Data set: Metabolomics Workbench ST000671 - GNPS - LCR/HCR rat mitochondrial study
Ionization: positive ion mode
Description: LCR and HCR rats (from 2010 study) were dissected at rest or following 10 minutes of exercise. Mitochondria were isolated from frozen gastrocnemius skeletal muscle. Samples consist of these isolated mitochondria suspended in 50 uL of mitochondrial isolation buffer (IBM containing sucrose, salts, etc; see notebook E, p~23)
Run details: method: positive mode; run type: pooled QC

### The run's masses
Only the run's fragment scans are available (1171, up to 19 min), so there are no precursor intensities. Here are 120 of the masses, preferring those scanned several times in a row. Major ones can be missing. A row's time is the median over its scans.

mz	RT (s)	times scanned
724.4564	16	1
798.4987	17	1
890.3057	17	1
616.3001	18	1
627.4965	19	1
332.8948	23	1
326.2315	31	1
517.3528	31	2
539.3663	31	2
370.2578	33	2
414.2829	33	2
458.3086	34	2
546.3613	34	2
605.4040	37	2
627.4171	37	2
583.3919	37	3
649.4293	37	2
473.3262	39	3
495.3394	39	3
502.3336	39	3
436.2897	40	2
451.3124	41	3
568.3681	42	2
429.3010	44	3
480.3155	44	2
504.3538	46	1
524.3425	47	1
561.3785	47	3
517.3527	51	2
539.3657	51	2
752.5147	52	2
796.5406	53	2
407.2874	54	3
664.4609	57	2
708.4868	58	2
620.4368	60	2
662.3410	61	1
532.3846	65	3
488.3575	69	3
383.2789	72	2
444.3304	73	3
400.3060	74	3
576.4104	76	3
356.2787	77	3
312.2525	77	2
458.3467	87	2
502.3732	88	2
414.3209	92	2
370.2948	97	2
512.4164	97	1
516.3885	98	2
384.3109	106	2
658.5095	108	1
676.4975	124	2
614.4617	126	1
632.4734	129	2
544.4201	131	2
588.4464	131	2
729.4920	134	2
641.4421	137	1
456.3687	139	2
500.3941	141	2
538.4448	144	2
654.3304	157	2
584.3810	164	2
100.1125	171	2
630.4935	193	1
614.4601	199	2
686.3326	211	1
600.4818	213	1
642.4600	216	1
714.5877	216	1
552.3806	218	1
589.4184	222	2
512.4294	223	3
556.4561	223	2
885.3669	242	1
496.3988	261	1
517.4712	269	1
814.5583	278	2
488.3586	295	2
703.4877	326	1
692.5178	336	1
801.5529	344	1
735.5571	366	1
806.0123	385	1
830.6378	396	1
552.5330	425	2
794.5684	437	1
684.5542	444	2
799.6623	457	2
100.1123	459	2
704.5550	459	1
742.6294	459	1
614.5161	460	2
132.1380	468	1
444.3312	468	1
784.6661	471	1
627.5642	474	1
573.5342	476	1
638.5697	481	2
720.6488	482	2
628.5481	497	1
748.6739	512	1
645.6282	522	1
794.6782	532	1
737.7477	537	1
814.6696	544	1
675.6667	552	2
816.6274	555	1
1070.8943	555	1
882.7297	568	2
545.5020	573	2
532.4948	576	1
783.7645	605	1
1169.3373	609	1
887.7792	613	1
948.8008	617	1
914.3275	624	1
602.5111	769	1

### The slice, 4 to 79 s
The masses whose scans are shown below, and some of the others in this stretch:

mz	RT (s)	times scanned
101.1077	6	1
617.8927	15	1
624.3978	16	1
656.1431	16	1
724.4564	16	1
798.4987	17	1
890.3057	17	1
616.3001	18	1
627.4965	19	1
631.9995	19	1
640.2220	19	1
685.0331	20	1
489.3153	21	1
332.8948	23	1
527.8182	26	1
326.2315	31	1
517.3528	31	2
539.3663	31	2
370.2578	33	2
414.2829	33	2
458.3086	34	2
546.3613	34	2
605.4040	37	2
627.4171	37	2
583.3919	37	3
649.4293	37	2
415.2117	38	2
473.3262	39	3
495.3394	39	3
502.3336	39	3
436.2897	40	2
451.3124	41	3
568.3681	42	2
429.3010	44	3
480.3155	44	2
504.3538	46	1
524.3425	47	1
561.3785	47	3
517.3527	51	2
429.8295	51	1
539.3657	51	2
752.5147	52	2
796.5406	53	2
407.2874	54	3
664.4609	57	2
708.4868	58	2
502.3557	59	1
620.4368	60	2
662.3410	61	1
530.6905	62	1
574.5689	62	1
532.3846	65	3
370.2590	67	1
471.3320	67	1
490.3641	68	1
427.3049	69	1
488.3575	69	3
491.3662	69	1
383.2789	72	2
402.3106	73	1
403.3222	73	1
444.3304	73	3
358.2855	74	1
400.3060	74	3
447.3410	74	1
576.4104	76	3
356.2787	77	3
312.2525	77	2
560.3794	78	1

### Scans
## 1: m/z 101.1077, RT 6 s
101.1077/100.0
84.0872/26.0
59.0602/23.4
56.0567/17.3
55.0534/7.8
Best ion formula, uncertain: C5H13N2+. May be an in-source fragment.

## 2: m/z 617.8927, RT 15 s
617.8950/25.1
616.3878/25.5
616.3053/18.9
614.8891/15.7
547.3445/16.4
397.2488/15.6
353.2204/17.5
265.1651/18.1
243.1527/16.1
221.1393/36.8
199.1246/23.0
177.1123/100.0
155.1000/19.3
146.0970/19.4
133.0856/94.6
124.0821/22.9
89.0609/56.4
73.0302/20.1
Low-mass fragments fit 146.0970 C10H12N+, 89.0609 C4H9O2+. No formula scored well. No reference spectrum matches.

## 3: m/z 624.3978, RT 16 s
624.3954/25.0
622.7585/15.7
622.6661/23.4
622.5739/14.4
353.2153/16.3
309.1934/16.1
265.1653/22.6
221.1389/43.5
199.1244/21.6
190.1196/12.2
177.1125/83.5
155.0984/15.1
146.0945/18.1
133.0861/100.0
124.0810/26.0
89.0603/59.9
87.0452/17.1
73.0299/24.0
Low-mass fragments fit 89.0603 C4H9O2+, 87.0452 C4H7O2+. No formula scored well. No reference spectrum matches.

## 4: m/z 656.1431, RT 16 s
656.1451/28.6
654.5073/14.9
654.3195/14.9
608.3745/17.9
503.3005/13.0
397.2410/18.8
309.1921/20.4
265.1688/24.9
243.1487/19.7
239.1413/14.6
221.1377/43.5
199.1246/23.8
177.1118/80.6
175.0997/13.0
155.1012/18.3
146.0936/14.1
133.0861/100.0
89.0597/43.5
Best ion formula, uncertain: C27H30NO18+.
Assigned peaks:
  89.0597: C4H9O2+
  133.0861: C6H13O3+
  175.0997: C11H13NO+•
  177.1118: C8H17O4+
  221.1377: C10H21O5+
  265.1688: C15H23NO3+•
  656.1451: C27H30NO18+ precursor

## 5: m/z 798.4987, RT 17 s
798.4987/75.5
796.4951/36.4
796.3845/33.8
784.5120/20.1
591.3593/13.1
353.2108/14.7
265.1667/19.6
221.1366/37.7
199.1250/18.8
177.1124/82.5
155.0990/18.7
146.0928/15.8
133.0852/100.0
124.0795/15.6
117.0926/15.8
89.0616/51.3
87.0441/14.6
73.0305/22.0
Low-mass fragments fit 87.0441 C4H7O2+. No formula scored well. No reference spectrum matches.

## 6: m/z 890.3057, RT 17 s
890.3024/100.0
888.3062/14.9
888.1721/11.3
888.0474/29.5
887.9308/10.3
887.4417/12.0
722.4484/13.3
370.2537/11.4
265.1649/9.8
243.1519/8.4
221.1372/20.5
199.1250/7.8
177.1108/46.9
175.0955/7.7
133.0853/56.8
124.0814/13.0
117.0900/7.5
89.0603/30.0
Low-mass fragments fit 89.0603 C4H9O2+. No formula scored well. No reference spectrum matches.

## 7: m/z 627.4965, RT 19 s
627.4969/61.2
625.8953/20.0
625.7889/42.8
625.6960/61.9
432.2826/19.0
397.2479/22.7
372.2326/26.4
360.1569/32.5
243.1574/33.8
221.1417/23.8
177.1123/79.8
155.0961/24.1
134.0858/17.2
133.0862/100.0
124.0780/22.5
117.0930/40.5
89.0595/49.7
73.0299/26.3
Best ion formula, uncertain: C40H67O5+.

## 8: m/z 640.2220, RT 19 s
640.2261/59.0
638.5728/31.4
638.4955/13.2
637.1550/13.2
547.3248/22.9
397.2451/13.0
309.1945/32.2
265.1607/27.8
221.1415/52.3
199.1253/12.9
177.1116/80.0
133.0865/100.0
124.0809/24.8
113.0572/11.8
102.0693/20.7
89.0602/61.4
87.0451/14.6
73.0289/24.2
Low-mass fragments fit 133.0865 C6H13O3+, 89.0602 C4H9O2+, 87.0451 C4H7O2+, 73.0289 C3H5O2+. No formula scored well. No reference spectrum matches.

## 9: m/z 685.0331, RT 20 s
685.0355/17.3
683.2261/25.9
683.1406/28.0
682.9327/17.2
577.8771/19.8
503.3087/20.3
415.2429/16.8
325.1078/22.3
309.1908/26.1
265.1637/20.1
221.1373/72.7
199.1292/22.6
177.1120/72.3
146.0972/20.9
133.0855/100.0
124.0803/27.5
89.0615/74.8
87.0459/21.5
Low-mass fragments fit 146.0972 C10H12N+. No formula scored well. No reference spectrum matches.

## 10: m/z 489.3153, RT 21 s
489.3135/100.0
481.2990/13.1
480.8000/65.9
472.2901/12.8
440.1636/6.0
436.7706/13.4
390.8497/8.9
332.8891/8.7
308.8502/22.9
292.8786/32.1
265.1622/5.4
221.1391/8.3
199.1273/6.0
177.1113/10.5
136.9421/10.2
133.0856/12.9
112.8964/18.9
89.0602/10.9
Neutral losses: NH3 to 472.2901. Low-mass fragments fit 89.0602 C4H9O2+. No formula scored well. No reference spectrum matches.

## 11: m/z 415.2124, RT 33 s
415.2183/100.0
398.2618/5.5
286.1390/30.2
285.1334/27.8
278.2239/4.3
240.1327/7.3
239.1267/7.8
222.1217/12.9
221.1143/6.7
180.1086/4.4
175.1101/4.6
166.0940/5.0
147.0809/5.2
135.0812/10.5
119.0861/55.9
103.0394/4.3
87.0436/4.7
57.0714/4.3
Low-mass fragments fit 135.0812 C9H11O+, 119.0861 C9H11+, 103.0394 C4H7O3+, 87.0436 C4H7O2+. No formula scored well. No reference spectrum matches.

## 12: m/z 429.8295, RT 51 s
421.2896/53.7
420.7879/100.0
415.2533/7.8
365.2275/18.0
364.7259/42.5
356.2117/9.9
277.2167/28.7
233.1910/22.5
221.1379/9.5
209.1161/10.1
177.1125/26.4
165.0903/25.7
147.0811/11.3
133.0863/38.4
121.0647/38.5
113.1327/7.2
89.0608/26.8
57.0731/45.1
Low-mass fragments fit 113.1327 C8H17+, 89.0608 C4H9O2+. No formula scored well. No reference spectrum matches.

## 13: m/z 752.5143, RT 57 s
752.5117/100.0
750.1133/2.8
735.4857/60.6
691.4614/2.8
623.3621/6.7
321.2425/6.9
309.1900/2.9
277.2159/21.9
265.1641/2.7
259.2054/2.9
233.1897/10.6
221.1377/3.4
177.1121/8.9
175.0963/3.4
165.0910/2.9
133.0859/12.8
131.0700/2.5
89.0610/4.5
C38H74NO13+; most likely C38H70O13 as [M+NH4]+. No structure assigned.
Assigned peaks:
  131.0700: C6H11O3+
  133.0859: C6H13O3+
  165.0910: C10H13O2+
  175.0963: C8H15O4+
  177.1121: C8H17O4+
  221.1377: C10H21O5+
  233.1897: C16H25O+
  259.2054: C18H27O+
  265.1641: C12H25O6+
  277.2159: C18H29O2+
  309.1900: C14H29O7+
  321.2425: C20H33O3+
  623.3621: C30H55O13+
  691.4614: C36H67O12+ (C2H7NO lost)
  735.4857: C38H71O13+ (NH3 lost)
  752.5117: C38H74NO13+ precursor
Possible structures for C38H70O13 [M+NH4]+ (probability):
  48% CC(C)(C)CC(C)(C)c1ccc(OCCOCCOCCOCCOCCOCCOCCOCCOCCOCCOCCOCCO)cc1
  7% CCCCCCCCc1ccc(OCCOCCOCCOCCOCCOCCOCCOCCOCCOCCOCCOCCO)cc1
  45% none of these

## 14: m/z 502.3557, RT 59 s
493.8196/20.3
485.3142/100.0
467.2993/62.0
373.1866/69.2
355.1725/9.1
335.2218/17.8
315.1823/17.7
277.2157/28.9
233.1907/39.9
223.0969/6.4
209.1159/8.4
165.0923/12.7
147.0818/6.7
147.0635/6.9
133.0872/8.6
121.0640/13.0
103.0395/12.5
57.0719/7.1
Best ion formula, uncertain: C23H52NO10+. The call may need more than this one scan.

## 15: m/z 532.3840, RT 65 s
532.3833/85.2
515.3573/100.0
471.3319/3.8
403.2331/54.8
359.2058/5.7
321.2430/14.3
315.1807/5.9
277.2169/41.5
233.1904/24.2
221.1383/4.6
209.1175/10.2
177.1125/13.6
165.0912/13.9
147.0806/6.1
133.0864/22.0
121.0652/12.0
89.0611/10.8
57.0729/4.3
C28H54NO8+; most likely C28H50O8 as [M+NH4]+. No structure assigned. Likely class: Benzene and substituted derivatives.
Assigned peaks:
  121.0652: C8H9O+
  147.0806: C10H11O+
  165.0912: C10H13O2+
  209.1175: C12H17O3+
  233.1904: C16H25O+
  277.2169: C18H29O2+
  315.1807: C16H27O6+
  359.2058: C18H31O7+
  403.2331: C20H35O8+
  515.3573: C28H51O8+ (NH3 lost)
  532.3833: C28H54NO8+ precursor
Possible structures for C28H50O8 [M+NH4]+ (probability):
  56% CC(C)(C)CC(C)(C)c1ccc(OCCOCCOCCOCCOCCOCCOCCO)cc1
  3% CCCCCC(C)(C)c1ccc(OCCOCCOCCOCCOCCOCCOCCO)cc1
  41% none of these

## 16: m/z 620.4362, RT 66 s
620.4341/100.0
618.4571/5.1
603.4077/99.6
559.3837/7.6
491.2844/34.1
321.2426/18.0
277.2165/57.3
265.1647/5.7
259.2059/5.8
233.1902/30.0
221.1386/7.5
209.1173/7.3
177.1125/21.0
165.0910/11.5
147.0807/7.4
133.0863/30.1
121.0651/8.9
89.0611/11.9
C32H62NO10+; most likely C32H58O10 as [M+NH4]+. No structure assigned. Likely class: Benzene and substituted derivatives.
Assigned peaks:
  121.0651: C8H9O+
  133.0863: C6H13O3+
  147.0807: C10H11O+
  165.0910: C10H13O2+
  177.1125: C8H17O4+
  209.1173: C12H17O3+
  221.1386: C10H21O5+
  233.1902: C16H25O+
  259.2059: C18H27O+
  265.1647: C12H25O6+
  277.2165: C18H29O2+
  321.2426: C20H33O3+
  491.2844: C24H43O10+
  559.3837: C30H55O9+ (C2H7NO lost)
  603.4077: C32H59O10+ (NH3 lost)
  620.4341: C32H62NO10+ precursor
Possible structures for C32H58O10 [M+NH4]+ (probability):
  58% Igepal CA, CC(C)(C)CC(C)(C)c1ccc(OCCOCCOCCOCCOCCOCCOCCOCCOCCO)cc1
  13% CCCCCCCCc1ccc(OCCOCCOCCOCCOCCOCCOCCOCCOCCO)cc1
  29% none of these

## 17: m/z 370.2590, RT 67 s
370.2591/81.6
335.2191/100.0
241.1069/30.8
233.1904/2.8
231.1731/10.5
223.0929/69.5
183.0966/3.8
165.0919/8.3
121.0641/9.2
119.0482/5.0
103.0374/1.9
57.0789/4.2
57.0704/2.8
Best ion formula, uncertain: C20H36NO5+.

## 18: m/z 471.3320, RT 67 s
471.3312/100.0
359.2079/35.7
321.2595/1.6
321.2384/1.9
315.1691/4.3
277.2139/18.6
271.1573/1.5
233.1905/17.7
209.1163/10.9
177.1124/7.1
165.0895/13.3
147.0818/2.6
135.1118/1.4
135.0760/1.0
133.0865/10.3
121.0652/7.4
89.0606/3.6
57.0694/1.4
Tentatively CC(C)(C)CC(C)(C)c1ccc(OCCOCCOCCOCCOCCOCCO)cc1 (C26H46O7, [M+H]+). Likely class: Benzene and substituted derivatives.
Assigned peaks:
  121.0652: C8H9O+
  209.1163: C12H17O3+
  233.1905: C16H25O+
  321.2595: C24H33+
  359.2079: C18H31O7+
  471.3312: C26H47O7+ precursor
Possible structures for C26H46O7 [M+H]+ (probability):
  69% CC(C)(C)CC(C)(C)c1ccc(OCCOCCOCCOCCOCCOCCO)cc1
  31% none of these

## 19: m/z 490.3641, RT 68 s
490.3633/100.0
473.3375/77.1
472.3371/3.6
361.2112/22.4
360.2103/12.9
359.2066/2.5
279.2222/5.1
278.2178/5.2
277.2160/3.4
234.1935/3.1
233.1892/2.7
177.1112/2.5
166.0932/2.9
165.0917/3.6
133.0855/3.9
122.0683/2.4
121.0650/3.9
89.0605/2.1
Best ion formula, uncertain: C26H50NO7+. The selected precursor is its M+2 isotope peak.

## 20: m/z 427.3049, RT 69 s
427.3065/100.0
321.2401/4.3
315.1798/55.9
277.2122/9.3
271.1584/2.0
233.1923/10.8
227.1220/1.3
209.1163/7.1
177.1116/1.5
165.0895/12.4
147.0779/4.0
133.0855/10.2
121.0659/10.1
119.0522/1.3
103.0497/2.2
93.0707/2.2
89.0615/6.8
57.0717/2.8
Tentatively CC(C)(C)CC(C)(C)c1ccc(OCCOCCOCCOCCOCCO)cc1 (C24H42O6, [M+H]+). A better scan would help confirm this.
Assigned peaks:
  121.0659: C8H9O+
  209.1163: C12H17O3+
  315.1798: C16H27O6+
  427.3065: C24H43O6+ precursor
Possible structures for C24H42O6 [M+H]+ (probability):
  65% CC(C)(C)CC(C)(C)c1ccc(OCCOCCOCCOCCOCCO)cc1
  35% none of these

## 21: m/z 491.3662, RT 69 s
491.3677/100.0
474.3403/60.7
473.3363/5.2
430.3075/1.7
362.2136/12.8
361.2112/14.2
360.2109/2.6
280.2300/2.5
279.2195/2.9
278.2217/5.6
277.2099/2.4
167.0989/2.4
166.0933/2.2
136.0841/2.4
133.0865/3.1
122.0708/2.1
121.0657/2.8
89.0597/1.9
Neutral losses: NH3 to 474.3403. Low-mass fragments fit 133.0865 C6H13O3+. No formula scored well. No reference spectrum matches.

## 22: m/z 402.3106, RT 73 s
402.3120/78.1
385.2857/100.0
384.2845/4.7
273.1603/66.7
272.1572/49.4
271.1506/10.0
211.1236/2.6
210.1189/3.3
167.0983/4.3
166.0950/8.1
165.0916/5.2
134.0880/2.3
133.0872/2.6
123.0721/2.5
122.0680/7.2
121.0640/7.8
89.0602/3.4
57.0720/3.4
Best ion formula, uncertain: C24H40N3O2+.
Assigned peaks:
  121.0640: C8H9O+
  165.0916: C10H13O2+
  273.1603: C16H21N2O2+
  385.2857: C24H37N2O2+ (NH3 lost)
  402.3120: C24H40N3O2+ precursor

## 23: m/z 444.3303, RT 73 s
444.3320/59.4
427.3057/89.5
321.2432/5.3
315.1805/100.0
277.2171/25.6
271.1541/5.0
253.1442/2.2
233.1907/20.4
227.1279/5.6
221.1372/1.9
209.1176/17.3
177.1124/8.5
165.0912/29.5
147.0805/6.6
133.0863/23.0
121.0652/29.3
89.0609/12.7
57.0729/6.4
Appears at about the same time as scan 20, and the two masses fit one molecule, C24H42O6, as [M+H]+ there and [M+NH4]+ here. That would make the ion C24H46NO6+.
Assigned peaks:
  121.0652: C8H9O+
  147.0805: C10H11O+
  165.0912: C10H13O2+
  209.1176: C12H17O3+
  227.1279: C12H19O4+
  233.1907: C16H25O+
  271.1541: C14H23O5+
  315.1805: C16H27O6+
  427.3057: C24H43O6+ (NH3 lost)
  444.3320: C24H46NO6+ precursor
Possible structures for C24H42O6 [M+NH4]+ (probability):
  53% CC(C)(C)CC(C)(C)c1ccc(OCCOCCOCCOCCOCCO)cc1
  5% CCCCCC(C)(C)c1ccc(OCCOCCOCCOCCOCCO)cc1
  42% none of these

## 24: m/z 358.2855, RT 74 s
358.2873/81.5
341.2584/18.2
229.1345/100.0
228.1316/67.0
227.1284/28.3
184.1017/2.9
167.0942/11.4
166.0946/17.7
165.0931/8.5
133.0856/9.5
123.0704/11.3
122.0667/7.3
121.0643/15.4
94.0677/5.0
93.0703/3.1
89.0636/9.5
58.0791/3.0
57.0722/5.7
Best ion formula, uncertain: C20H38NO4+. The selected precursor is its M+2 isotope peak.

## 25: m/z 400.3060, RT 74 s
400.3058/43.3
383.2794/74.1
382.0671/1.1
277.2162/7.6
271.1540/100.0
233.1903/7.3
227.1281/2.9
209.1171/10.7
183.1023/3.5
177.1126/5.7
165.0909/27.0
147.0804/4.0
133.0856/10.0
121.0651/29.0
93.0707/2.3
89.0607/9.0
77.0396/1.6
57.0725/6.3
Tentatively Triton X-45(n=4), CC(C)(C)CC(C)(C)c1ccc(OCCOCCOCCOCCO)cc1 or a related isomer (C22H38O5, [M+NH4]+). Likely class: Benzene and substituted derivatives.
Assigned peaks:
  121.0651: C8H9O+
  165.0909: C10H13O2+
  209.1171: C12H17O3+
  271.1540: C14H23O5+
  383.2794: C22H39O5+ (NH3 lost)
  400.3058: C22H42NO5+ precursor
Possible structures for C22H38O5 [M+NH4]+ (probability):
  47% Triton X-45(n=4), CC(C)(C)CC(C)(C)c1ccc(OCCOCCOCCOCCO)cc1
  3% CCCCCC(C)(C)c1ccc(OCCOCCOCCOCCO)cc1
  50% none of these

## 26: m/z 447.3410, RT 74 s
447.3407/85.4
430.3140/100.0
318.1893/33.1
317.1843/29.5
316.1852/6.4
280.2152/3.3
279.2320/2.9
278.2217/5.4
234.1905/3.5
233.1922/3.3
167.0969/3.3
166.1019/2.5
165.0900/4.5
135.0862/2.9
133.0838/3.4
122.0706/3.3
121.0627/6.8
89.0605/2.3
Neutral losses: NH3 to 430.3140. Ranked ion formulas (unconfirmed): C23H47N2O6+, score 0.81. Assuming C23H47N2O6+: fragment formulas: 430.3140 C23H44NO6+, 318.1893 C15H28NO6+, 165.0900 C10H13O2+. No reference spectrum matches.

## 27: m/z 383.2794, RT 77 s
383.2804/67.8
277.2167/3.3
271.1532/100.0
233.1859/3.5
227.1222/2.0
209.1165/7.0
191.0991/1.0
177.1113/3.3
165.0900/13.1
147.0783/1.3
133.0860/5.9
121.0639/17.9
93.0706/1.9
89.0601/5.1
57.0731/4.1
Elutes with scan 25, and the two masses fit one molecule, C22H38O5, as [M+NH4]+ there and [M+H]+ here. Likely Triton X-45(n=4), CC(C)(C)CC(C)(C)c1ccc(OCCOCCOCCOCCO)cc1 (C22H38O5, [M+H]+). Likely class: Benzene and substituted derivatives.
Assigned peaks:
  121.0639: C8H9O+
  209.1165: C12H17O3+
  271.1532: C14H23O5+ (*c1ccc(OCCOCCOCCOCCO)cc1)
  383.2804: C22H39O5+ precursor
Possible structures for C22H38O5 [M+H]+ (probability):
  72% Triton X-45(n=4), CC(C)(C)CC(C)(C)c1ccc(OCCOCCOCCOCCO)cc1
  28% none of these

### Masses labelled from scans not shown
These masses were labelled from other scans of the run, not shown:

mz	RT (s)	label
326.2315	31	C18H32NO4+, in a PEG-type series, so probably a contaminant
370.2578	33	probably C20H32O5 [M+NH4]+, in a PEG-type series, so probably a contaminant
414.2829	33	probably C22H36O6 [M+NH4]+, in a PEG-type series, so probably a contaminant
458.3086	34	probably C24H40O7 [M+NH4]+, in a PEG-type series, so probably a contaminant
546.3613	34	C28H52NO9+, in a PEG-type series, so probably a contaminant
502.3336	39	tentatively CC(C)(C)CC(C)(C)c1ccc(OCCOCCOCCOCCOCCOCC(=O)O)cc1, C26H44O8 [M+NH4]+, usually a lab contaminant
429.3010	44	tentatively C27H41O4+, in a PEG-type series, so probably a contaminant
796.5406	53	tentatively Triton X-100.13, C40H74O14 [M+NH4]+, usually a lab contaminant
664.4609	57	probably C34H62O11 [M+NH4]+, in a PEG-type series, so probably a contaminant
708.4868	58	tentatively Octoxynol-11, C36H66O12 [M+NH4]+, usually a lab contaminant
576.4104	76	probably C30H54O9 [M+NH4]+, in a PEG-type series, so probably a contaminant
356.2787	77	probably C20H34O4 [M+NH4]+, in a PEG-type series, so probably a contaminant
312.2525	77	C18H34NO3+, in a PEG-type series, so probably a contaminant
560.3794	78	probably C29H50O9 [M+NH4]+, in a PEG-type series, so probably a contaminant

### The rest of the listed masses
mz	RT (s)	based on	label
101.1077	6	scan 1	tentatively C5H13N2+
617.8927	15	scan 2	no label
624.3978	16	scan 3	no label
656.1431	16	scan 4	tentatively C27H30NO18+
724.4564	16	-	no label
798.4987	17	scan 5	no label
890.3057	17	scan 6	no label
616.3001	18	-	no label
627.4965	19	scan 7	tentatively C40H67O5+
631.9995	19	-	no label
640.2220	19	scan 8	no label
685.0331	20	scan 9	no label
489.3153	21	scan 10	no label
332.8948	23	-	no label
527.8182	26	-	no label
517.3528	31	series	likely a PEG-type polymer or detergent, one of a series 44.026 Da apart in neutral mass
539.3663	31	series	likely a PEG-type polymer or detergent, one of a series 44.026 Da apart in neutral mass
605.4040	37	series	likely a PEG-type polymer or detergent, one of a series 44.026 Da apart in neutral mass
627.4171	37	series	likely a PEG-type polymer or detergent, one of a series 44.026 Da apart in neutral mass
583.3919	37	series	likely a PEG-type polymer or detergent, one of a series 44.026 Da apart in neutral mass
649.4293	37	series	likely a PEG-type polymer or detergent, one of a series 44.026 Da apart in neutral mass
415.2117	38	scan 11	no label
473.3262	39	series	likely a PEG-type polymer or detergent, one of a series 44.026 Da apart in neutral mass
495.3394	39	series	likely a PEG-type polymer or detergent, one of a series 44.026 Da apart in neutral mass
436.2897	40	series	likely a PEG-type polymer or detergent, one of a series 44.026 Da apart in neutral mass
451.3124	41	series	likely a PEG-type polymer or detergent, one of a series 44.026 Da apart in neutral mass
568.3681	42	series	likely a PEG-type polymer or detergent, one of a series 44.026 Da apart in neutral mass
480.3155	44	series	likely a PEG-type polymer or detergent, one of a series 44.026 Da apart in neutral mass
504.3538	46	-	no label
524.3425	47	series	likely a PEG-type polymer or detergent, one of a series 44.026 Da apart in neutral mass
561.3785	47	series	likely a PEG-type polymer or detergent, one of a series 44.026 Da apart in neutral mass
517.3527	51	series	likely a PEG-type polymer or detergent, one of a series 44.026 Da apart in neutral mass
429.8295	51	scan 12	no label
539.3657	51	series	likely a PEG-type polymer or detergent, one of a series 44.026 Da apart in neutral mass
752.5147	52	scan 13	probably C38H70O13 [M+NH4]+, in a PEG-type series, so probably a contaminant
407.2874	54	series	likely a PEG-type polymer or detergent, one of a series 44.026 Da apart in neutral mass
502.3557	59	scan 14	tentatively C23H52NO10+
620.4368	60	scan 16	probably C32H58O10 [M+NH4]+, in a PEG-type series, so probably a contaminant
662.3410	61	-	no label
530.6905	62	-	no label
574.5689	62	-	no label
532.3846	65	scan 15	probably C28H50O8 [M+NH4]+, in a PEG-type series, so probably a contaminant
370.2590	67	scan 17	tentatively C20H36NO5+, in a PEG-type series, so probably a contaminant
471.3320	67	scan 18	tentatively CC(C)(C)CC(C)(C)c1ccc(OCCOCCOCCOCCOCCOCCO)cc1, C26H46O7 [M+H]+, usually a lab contaminant
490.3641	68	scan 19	perhaps an isotope peak of C26H50NO7+
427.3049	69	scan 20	tentatively CC(C)(C)CC(C)(C)c1ccc(OCCOCCOCCOCCOCCO)cc1, C24H42O6 [M+H]+, usually a lab contaminant
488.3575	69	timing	probably [M+NH4]+ of the molecule that gives 471.3320 (C26H46O7), usually a lab contaminant
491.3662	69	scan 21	no label
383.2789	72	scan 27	likely Triton X-45(n=4), C22H38O5 [M+H]+, usually a lab contaminant
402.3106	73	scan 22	tentatively C24H40N3O2+
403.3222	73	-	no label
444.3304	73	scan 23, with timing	probably [M+NH4]+ of the molecule that gives 427.3049 (tentatively CC(C)(C)CC(C)(C)c1ccc(OCCOCCOCCOCCOCCO)cc1), usually a lab contaminant
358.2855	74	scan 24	perhaps an isotope peak of C20H38NO4+
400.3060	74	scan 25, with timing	probably [M+NH4]+ of the molecule that gives 383.2789 (likely Triton X-45(n=4)), usually a lab contaminant
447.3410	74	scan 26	no label

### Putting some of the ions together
- At 67 s, 2 masses probably come from one molecule, tentatively CC(C)(C)CC(C)(C)c1ccc(OCCOCCOCCOCCOCCOCCO)cc1 (C26H46O7), usually a lab contaminant: 471.3320 [M+H]+ and 488.3575 [M+NH4]+.
- At 69 s, 2 masses probably come from one molecule, tentatively CC(C)(C)CC(C)(C)c1ccc(OCCOCCOCCOCCOCCO)cc1 (C24H42O6), usually a lab contaminant: 427.3049 [M+H]+ and 444.3304 [M+NH4]+.
- At 72 s, 2 masses probably come from one molecule, likely Triton X-45(n=4) (C22H38O5), usually a lab contaminant: 383.2789 [M+H]+ and 400.3060 [M+NH4]+.